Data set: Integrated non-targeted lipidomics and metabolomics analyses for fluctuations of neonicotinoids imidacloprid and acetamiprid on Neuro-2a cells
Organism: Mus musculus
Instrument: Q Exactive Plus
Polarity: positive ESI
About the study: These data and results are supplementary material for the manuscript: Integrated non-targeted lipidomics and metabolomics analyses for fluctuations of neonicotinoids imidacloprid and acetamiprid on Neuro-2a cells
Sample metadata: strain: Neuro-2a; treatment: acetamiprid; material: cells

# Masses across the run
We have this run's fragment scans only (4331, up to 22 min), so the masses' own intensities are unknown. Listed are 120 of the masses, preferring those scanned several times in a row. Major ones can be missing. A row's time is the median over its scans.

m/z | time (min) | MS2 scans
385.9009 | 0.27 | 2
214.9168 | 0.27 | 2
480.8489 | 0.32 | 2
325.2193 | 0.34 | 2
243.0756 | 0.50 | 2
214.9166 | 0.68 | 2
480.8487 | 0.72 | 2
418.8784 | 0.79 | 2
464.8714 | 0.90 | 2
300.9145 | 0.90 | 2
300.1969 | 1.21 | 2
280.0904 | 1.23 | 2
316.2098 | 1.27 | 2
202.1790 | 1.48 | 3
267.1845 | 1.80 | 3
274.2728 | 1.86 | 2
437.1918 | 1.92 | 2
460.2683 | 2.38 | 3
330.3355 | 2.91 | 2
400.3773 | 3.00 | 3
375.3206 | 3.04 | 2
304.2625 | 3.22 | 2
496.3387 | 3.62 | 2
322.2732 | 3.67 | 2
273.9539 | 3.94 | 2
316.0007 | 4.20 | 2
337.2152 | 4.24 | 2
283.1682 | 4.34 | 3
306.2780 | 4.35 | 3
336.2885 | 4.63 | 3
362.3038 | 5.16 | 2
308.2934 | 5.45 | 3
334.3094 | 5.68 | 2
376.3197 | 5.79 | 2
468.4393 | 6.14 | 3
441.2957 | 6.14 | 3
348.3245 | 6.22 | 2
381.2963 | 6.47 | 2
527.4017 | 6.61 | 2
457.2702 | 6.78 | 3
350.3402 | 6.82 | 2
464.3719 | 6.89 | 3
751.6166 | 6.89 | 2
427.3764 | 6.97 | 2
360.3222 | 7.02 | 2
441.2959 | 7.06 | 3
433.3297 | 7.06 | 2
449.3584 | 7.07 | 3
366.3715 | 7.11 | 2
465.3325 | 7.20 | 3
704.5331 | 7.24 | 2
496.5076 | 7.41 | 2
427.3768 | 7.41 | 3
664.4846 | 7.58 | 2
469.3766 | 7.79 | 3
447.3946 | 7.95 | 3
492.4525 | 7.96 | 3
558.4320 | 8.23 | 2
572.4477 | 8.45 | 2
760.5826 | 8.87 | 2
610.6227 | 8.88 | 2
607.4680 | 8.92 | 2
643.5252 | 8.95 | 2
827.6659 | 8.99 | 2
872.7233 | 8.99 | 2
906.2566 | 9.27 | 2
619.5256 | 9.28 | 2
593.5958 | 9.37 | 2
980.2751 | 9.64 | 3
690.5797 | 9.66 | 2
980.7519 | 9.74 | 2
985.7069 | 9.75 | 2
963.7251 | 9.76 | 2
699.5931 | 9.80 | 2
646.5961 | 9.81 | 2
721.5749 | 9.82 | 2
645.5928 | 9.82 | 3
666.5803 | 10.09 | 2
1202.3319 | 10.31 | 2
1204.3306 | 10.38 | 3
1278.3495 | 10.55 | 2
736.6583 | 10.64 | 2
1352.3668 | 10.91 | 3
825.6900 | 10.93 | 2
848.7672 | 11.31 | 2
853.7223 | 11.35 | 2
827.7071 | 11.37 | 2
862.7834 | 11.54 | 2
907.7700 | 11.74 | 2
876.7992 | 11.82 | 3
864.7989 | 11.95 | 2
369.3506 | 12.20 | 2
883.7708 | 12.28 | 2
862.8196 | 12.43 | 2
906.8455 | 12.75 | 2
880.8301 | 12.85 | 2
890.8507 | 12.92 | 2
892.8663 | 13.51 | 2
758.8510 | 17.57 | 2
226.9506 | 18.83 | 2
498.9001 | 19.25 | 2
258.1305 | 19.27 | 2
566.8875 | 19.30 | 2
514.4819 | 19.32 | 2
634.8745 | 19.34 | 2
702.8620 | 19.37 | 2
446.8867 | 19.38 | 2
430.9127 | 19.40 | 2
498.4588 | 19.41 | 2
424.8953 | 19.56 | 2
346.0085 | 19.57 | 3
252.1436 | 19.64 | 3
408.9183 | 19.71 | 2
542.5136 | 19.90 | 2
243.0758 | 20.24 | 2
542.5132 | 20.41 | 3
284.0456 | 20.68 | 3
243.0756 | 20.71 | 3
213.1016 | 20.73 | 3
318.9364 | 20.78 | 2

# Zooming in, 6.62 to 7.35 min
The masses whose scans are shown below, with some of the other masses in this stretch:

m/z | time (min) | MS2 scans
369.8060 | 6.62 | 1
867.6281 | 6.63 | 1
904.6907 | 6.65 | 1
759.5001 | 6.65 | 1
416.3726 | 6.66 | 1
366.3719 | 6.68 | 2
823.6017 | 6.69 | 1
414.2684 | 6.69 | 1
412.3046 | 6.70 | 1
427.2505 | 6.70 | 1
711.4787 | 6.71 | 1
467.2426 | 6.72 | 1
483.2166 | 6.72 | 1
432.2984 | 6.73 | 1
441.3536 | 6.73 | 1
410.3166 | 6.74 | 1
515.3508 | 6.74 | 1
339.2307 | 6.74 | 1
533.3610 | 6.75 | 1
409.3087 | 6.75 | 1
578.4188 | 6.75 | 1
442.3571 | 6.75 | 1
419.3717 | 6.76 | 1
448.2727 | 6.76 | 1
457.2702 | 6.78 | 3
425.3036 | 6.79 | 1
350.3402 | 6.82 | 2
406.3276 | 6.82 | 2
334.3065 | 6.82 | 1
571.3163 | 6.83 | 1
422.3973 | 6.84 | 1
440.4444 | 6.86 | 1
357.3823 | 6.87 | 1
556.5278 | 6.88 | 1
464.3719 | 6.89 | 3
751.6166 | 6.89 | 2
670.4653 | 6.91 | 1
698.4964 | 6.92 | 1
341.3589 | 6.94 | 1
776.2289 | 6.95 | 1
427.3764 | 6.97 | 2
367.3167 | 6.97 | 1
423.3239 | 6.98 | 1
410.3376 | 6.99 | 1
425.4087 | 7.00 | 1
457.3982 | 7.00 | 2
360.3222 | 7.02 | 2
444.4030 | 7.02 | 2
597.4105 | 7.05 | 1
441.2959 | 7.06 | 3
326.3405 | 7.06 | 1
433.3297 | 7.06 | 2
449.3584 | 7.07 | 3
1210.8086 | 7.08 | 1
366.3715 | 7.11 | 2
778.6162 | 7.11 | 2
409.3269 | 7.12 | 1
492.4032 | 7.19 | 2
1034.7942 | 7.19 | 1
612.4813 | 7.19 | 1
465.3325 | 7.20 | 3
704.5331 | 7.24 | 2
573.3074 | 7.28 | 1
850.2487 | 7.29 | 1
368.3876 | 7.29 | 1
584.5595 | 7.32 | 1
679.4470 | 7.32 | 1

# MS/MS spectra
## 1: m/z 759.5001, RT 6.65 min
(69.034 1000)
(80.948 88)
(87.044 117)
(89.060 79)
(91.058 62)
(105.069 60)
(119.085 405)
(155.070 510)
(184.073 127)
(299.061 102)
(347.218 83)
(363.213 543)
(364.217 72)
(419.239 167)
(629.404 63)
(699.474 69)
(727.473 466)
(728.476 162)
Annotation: Fragments with one fitting formula: 119.085 C9H11+, 105.069 C8H9+, 89.060 C4H9O2+, 87.044 C4H7O2+, 69.034 C4H5O+.

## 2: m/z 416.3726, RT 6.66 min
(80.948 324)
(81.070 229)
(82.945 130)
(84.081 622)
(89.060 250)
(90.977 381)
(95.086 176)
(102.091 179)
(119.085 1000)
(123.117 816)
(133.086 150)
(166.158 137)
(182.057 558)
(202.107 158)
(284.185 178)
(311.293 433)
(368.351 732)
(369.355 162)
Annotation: Ion formula probably C24H50NO4+. A better scan would help confirm this.
Peak assignments: 81.070: C6H9+; 84.081: C5H10N+; 95.086: C7H11+; 102.091: C5H12NO+; 119.085: C9H11+; 166.158: C11H20N+; 311.293: C20H39O2+; 368.351: C23H46NO2+ (CH4O2 lost)

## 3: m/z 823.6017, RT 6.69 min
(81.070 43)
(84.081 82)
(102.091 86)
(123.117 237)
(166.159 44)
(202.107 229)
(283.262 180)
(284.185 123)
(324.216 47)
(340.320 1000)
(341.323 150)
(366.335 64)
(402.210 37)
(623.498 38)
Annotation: Fragments with one fitting formula: 102.091 C5H12NO+, 84.081 C5H10N+.

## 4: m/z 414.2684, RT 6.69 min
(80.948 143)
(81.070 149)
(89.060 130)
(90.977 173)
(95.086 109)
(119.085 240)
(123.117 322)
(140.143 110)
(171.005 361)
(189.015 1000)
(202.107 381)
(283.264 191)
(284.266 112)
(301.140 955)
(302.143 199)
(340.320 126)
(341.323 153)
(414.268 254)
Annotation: Fragments with one fitting formula: 140.143 C9H18N+, 119.085 C9H11+, 95.086 C7H11+, 89.060 C4H9O2+, 81.070 C6H9+.

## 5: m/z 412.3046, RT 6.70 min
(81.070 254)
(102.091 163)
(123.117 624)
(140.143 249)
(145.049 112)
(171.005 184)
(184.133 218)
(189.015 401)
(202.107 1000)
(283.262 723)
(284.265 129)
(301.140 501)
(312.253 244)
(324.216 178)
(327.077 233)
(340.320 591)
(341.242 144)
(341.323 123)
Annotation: Ion formula probably C23H42NO5+. The call may need more than this one scan.
Peak assignments: 81.070: C6H9+; 145.049: C6H9O4+; 184.133: C10H18NO2+; 202.107: C9H16NO4+; 283.262: C18H35O2+; 312.253: C18H34NO3+; 324.216: C18H30NO4+ (C5H12O lost); 340.320: C21H42NO2+ (C2O3 lost)

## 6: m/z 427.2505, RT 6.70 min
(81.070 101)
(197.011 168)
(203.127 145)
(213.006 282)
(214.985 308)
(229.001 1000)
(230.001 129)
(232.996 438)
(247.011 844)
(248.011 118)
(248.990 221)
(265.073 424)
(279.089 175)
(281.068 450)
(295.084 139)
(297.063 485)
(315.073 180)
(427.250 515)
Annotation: Fragments with one fitting formula: 81.070 C6H9+.

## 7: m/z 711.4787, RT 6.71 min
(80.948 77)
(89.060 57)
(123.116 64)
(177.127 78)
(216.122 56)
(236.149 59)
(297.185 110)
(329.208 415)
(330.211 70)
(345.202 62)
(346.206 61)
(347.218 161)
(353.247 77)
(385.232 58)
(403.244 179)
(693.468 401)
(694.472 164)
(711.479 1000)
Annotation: Fragments with one fitting formula: 89.060 C4H9O2+. Formula candidates: C38H67N2O10+ 0.28.

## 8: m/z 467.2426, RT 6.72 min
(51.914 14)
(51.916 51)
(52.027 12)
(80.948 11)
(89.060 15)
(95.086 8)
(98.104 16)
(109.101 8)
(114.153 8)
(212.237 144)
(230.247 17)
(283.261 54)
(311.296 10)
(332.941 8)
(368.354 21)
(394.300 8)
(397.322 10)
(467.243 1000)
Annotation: Fragments with one fitting formula: 109.101 C8H13+, 95.086 C7H11+, 89.060 C4H9O2+.

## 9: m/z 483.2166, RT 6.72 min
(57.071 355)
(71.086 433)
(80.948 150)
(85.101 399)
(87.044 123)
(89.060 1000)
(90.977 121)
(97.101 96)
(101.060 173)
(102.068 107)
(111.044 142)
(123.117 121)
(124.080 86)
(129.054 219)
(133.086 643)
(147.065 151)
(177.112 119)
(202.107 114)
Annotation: Formula candidates: C19H35N2O12+ 0.70. Assuming C19H35N2O12+: assigned ions: 202.107 C9H16NO4+, 177.112 C8H17O4+, 147.065 C6H11O4+, 133.086 C6H13O3+, 129.054 C6H9O3+, 111.044 C6H7O2+, 101.060 C5H9O2+, 97.101 C7H13+, 89.060 C4H9O2+, 87.044 C4H7O2+, 85.101 C6H13+, 71.086 C5H11+, 57.071 C4H9+.

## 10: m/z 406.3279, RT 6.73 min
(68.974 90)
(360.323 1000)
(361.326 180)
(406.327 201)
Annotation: Ion formula probably C23H45NNaO3+. A better scan would help confirm this.
Structure candidates for C23H45NO3 [M+Na]+, most likely first: 19% Serinolamide A, CCCCCCCCCCCCCC=CCCC(=O)N(C)C(CO)COC; 3% 11-(dodecanoylamino)undecanoic acid, CCCCCCCCCCCC(=O)NCCCCCCCCCCC(=O)O; 78% something else
Peak assignments: 360.323: C22H43NNaO+ (CH2O2 lost); 406.327: C23H45NNaO3+ precursor

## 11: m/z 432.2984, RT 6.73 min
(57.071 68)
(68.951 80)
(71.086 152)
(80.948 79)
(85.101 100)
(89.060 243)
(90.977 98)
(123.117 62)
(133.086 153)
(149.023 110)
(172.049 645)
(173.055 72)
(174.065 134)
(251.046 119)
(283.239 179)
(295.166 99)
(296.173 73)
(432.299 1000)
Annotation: Fragments with one fitting formula: 133.086 C6H13O3+, 89.060 C4H9O2+, 85.101 C6H13+, 71.086 C5H11+.

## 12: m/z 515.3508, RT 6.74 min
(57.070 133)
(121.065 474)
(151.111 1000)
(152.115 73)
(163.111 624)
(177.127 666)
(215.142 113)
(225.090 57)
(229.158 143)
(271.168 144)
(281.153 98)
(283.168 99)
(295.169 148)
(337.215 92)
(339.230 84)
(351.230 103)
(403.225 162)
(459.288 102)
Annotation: Formula candidates: C35H47O3+ 0.74. Top candidate: [M+H]+ of C35H46O3. Assuming C35H47O3+: fragment formulas: 459.288 C31H39O3+, 403.225 C27H31O3+, 351.230 C24H31O2+, 339.230 C23H31O2+, 337.215 C23H29O2+, 295.169 C20H23O2+, 283.168 C19H23O2+, 281.153 C19H21O2+, 271.168 C18H23O2+, 229.158 C16H21O+, 225.090 C15H13O2+, 215.142 C15H19O+, 177.127 C12H17O+, 163.111 C11H15O+, 151.111 C10H15O+, 121.065 C8H9O+, 57.070 C4H9+.

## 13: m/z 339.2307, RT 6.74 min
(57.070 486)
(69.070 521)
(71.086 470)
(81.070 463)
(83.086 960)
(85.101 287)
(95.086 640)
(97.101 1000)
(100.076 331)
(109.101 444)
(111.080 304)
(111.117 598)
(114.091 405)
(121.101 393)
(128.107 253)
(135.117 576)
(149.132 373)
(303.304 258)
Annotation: Fragments with one fitting formula: 149.132 C11H17+, 135.117 C10H15+, 128.107 C7H14NO+, 114.091 C6H12NO+, 111.117 C8H15+, 111.080 C7H11O+, 109.101 C8H13+, 100.076 C5H10NO+, 97.101 C7H13+, 95.086 C7H11+, 85.101 C6H13+, 83.086 C6H11+, 81.070 C6H9+, 71.086 C5H11+, 69.070 C5H9+, 57.070 C4H9+.

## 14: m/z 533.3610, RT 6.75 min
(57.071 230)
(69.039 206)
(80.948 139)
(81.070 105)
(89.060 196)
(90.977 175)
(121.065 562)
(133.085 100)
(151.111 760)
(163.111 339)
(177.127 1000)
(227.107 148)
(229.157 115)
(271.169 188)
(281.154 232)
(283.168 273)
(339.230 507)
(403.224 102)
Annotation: Formula candidates: C35H49O4+ 0.65. Assuming C35H49O4+: assigned ions: 339.230 C23H31O2+, 283.168 C19H23O2+, 281.154 C19H21O2+, 271.169 C18H23O2+, 227.107 C15H15O2+, 177.127 C12H17O+, 163.111 C11H15O+, 151.111 C10H15O+, 121.065 C8H9O+, 81.070 C6H9+, 57.071 C4H9+.

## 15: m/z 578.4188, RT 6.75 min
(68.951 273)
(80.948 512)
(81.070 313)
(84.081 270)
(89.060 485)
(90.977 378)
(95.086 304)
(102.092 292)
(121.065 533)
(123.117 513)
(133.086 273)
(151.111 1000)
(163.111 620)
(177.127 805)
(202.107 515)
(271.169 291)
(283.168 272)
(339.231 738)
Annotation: Ion formula probably C37H56NO4+.
Peak assignments: 81.070: C6H9+; 95.086: C7H11+; 121.065: C8H9O+; 151.111: C10H15O+; 163.111: C11H15O+; 177.127: C12H17O+; 202.107: C9H16NO4+; 271.169: C18H23O2+; 283.168: C19H23O2+; 339.231: C23H31O2+

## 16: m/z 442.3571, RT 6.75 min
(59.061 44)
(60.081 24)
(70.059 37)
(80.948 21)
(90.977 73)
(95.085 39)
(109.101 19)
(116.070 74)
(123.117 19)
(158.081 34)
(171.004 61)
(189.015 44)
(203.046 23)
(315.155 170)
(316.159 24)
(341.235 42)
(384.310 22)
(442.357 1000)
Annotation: Fragments with one fitting formula: 158.081 C7H12NO3+, 116.070 C5H10NO2+, 109.101 C8H13+, 95.085 C7H11+, 60.081 C3H10N+, 59.061 C2H7N2+.

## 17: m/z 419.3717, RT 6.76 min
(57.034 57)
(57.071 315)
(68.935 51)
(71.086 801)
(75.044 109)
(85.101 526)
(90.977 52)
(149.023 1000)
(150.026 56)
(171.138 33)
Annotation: Ion formula probably C24H51O5+.
Structure candidates for C24H50O5 [M+H]+, most likely first: 49% 2-[2-[2-(2-hexadecoxyethoxy)ethoxy]ethoxy]ethanol, CCCCCCCCCCCCCCCCOCCOCCOCCOCCO; 51% something else
Peak assignments: 57.034: C3H5O+; 57.071: C4H9+; 71.086: C5H11+; 75.044: C3H7O2+; 85.101: C6H13+

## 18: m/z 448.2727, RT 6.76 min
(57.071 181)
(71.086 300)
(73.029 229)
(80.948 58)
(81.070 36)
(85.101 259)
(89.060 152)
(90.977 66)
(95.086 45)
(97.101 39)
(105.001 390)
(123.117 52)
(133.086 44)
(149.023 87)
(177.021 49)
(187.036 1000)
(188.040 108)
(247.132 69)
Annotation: Fragments with one fitting formula: 89.060 C4H9O2+, 85.101 C6H13+, 73.029 C3H5O2+, 71.086 C5H11+, 57.071 C4H9+.

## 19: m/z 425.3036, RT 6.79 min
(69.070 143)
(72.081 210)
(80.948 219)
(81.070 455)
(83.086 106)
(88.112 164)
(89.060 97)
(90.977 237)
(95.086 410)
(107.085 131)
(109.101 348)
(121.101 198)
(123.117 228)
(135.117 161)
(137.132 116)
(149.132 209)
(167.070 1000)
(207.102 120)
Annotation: Likely formula C28H40O3 ([M+H]+, ion C28H41O3+). Likely class: Prenol lipids.
Structure candidates for C28H40O3 [M+H]+, most likely first: 45% COC1=CC(=O)C(C)=C(CC=C(C)CCC=C(C)CCC=C(C)CCC=C(C)C)C1=O; 3% COC1=CC(=O)C(CC=C(C)CCC=C(C)CCC=C(C)CCC=C(C)C)=C(C)C1=O (in silico); 52% something else
Peak assignments: 69.070: C5H9+; 81.070: C6H9+; 83.086: C6H11+; 95.086: C7H11+; 107.085: C8H11+; 109.101: C8H13+; 135.117: C10H15+; 137.132: C10H17+; 149.132: C11H17+; 167.070: C9H11O3+; 207.102: C12H15O3+

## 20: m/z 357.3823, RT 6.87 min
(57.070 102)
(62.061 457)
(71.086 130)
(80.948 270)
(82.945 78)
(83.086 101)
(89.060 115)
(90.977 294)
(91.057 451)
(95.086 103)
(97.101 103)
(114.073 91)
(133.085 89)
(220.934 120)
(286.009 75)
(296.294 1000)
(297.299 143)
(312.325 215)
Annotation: Neutral losses: C2H7N to 312.325. Fragments with one fitting formula: 97.101 C7H13+, 95.086 C7H11+, 89.060 C4H9O2+, 83.086 C6H11+, 71.086 C5H11+, 62.061 C2H8NO+, 57.070 C4H9+.

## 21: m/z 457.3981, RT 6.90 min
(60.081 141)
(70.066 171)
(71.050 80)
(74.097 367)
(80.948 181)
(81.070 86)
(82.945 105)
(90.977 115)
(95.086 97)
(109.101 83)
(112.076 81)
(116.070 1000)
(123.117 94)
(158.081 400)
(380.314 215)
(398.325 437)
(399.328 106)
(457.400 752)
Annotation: Fragments with one fitting formula: 116.070 C5H10NO2+, 112.076 C6H10NO+, 109.101 C8H13+, 95.086 C7H11+, 81.070 C6H9+, 74.097 C4H12N+, 71.050 C4H7O+, 70.066 C4H8N+, 60.081 C3H10N+. Formula candidates: C26H53N2O4+ 0.44.

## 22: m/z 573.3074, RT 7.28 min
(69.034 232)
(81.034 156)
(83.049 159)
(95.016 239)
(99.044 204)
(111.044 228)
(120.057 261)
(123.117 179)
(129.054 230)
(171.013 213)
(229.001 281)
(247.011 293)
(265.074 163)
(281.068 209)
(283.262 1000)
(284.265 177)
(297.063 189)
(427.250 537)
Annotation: Neutral losses: C6H10O4 to 427.250. Formula candidates: C29H49O9S+ 0.71. Assuming C29H49O9S+: peaks explained: 427.250 C23H39O5S+, 297.063 C10H17O8S+, 283.262 C18H35O2+, 281.068 C10H17O7S+, 265.074 C10H17O6S+, 247.011 C5H11O9S+, 229.001 C5H9O8S+, 129.054 C6H9O3+, 111.044 C6H7O2+, 99.044 C5H7O2+, 95.016 C2H7O2S+, 83.049 C5H7O+, 81.034 C5H5O+, 69.034 C4H5O+.

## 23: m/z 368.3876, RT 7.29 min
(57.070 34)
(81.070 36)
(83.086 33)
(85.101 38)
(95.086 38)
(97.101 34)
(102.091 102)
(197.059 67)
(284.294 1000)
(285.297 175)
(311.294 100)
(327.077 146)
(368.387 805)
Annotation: Likely formula C24H49NO ([M+H]+, ion C24H50NO+).
Structure candidates for C24H49NO [M+H]+, most likely first: 10% N-hexyloctadecanamide, CCCCCCCCCCCCCCCCCC(=O)NCCCCCC; 90% something else
Peak assignments: 102.091: C5H12NO+; 284.294: C18H38NO+ (C6H12 lost); 368.387: C24H50NO+ precursor

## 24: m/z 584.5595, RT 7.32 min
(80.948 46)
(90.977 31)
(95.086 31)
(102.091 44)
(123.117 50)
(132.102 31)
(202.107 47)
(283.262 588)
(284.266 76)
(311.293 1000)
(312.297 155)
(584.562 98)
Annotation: [M+NH4]+ of C36H70O4; a weak lead is 2-hexadecanoyloxypropyl heptadecanoate, CCCCCCCCCCCCCCCCC(=O)OCC(C)OC(=O)CCCCCCCCCCCCCCC or something close to it.
Peak assignments: 283.262: C18H35O2+; 311.293: C20H39O2+; 584.562: C36H74NO4+ precursor

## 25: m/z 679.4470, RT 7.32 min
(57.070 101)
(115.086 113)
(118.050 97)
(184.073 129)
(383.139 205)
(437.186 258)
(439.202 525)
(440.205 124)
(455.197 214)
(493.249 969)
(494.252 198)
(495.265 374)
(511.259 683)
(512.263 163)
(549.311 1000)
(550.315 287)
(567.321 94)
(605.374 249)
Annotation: Fragments with one fitting formula: 118.050 C4H8NO3+, 115.086 C5H11N2O+, 57.070 C4H9+.

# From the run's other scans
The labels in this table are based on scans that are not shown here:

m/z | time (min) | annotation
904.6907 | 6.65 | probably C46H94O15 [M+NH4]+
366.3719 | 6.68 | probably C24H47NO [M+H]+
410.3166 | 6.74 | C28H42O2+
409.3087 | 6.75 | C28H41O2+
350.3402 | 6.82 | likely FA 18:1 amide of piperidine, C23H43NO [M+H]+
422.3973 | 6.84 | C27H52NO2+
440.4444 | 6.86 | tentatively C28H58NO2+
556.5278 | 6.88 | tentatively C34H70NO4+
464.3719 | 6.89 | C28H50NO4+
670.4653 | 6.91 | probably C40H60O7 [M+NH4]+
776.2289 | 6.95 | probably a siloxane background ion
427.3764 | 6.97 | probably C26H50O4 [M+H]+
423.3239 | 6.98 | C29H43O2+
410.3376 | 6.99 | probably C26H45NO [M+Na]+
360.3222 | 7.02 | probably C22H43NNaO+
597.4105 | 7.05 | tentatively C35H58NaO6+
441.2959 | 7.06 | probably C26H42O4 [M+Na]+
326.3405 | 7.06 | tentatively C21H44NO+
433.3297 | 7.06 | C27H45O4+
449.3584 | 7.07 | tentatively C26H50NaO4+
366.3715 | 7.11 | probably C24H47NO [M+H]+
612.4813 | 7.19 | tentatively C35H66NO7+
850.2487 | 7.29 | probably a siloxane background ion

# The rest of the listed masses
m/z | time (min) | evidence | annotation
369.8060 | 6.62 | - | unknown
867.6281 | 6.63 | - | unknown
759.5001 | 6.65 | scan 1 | unknown
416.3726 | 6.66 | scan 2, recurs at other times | tentatively C24H50NO4+ (perhaps background, or a peak's tail)
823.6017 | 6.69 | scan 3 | unknown
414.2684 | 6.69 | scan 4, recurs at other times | unknown (perhaps background, or a peak's tail)
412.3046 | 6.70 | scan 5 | tentatively C23H42NO5+
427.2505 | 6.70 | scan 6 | unknown
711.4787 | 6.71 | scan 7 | unknown
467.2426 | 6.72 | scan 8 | unknown
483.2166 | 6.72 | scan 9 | unknown
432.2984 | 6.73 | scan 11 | unknown
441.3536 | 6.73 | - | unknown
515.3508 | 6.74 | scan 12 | unknown
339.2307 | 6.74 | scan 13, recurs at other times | unknown (perhaps background, or a peak's tail)
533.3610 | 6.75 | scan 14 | unknown
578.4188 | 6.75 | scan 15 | tentatively C37H56NO4+
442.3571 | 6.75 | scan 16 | unknown
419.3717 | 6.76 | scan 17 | tentatively C24H51O5+
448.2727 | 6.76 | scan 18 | unknown
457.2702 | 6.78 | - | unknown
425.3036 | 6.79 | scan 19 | probably C28H40O3 [M+H]+
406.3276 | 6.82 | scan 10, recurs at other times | tentatively C23H45NNaO3+ (perhaps background, or a peak's tail)
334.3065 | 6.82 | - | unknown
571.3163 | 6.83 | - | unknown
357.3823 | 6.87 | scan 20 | unknown
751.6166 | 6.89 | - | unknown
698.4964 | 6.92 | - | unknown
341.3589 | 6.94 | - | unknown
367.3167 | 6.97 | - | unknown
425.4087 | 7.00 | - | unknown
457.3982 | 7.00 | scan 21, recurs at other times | unknown (perhaps background, or a peak's tail)
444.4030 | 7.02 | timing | probably [M+NH4]+ of the molecule that gives 427.3764 (C26H50O4)
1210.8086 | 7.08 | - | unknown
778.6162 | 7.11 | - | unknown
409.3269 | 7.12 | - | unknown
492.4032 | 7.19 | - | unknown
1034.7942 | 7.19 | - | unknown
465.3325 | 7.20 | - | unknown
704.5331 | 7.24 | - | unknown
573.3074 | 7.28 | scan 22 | unknown
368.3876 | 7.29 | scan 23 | probably C24H49NO [M+H]+
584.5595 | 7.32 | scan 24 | tentatively 2-hexadecanoyloxypropyl heptadecanoate or an isomer, C36H70O4 [M+NH4]+
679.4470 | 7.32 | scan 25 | unknown

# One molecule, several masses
- At 6.97 min, 2 masses probably come from one molecule, C26H50O4: 427.3764 [M+H]+ and 444.4030 [M+NH4]+.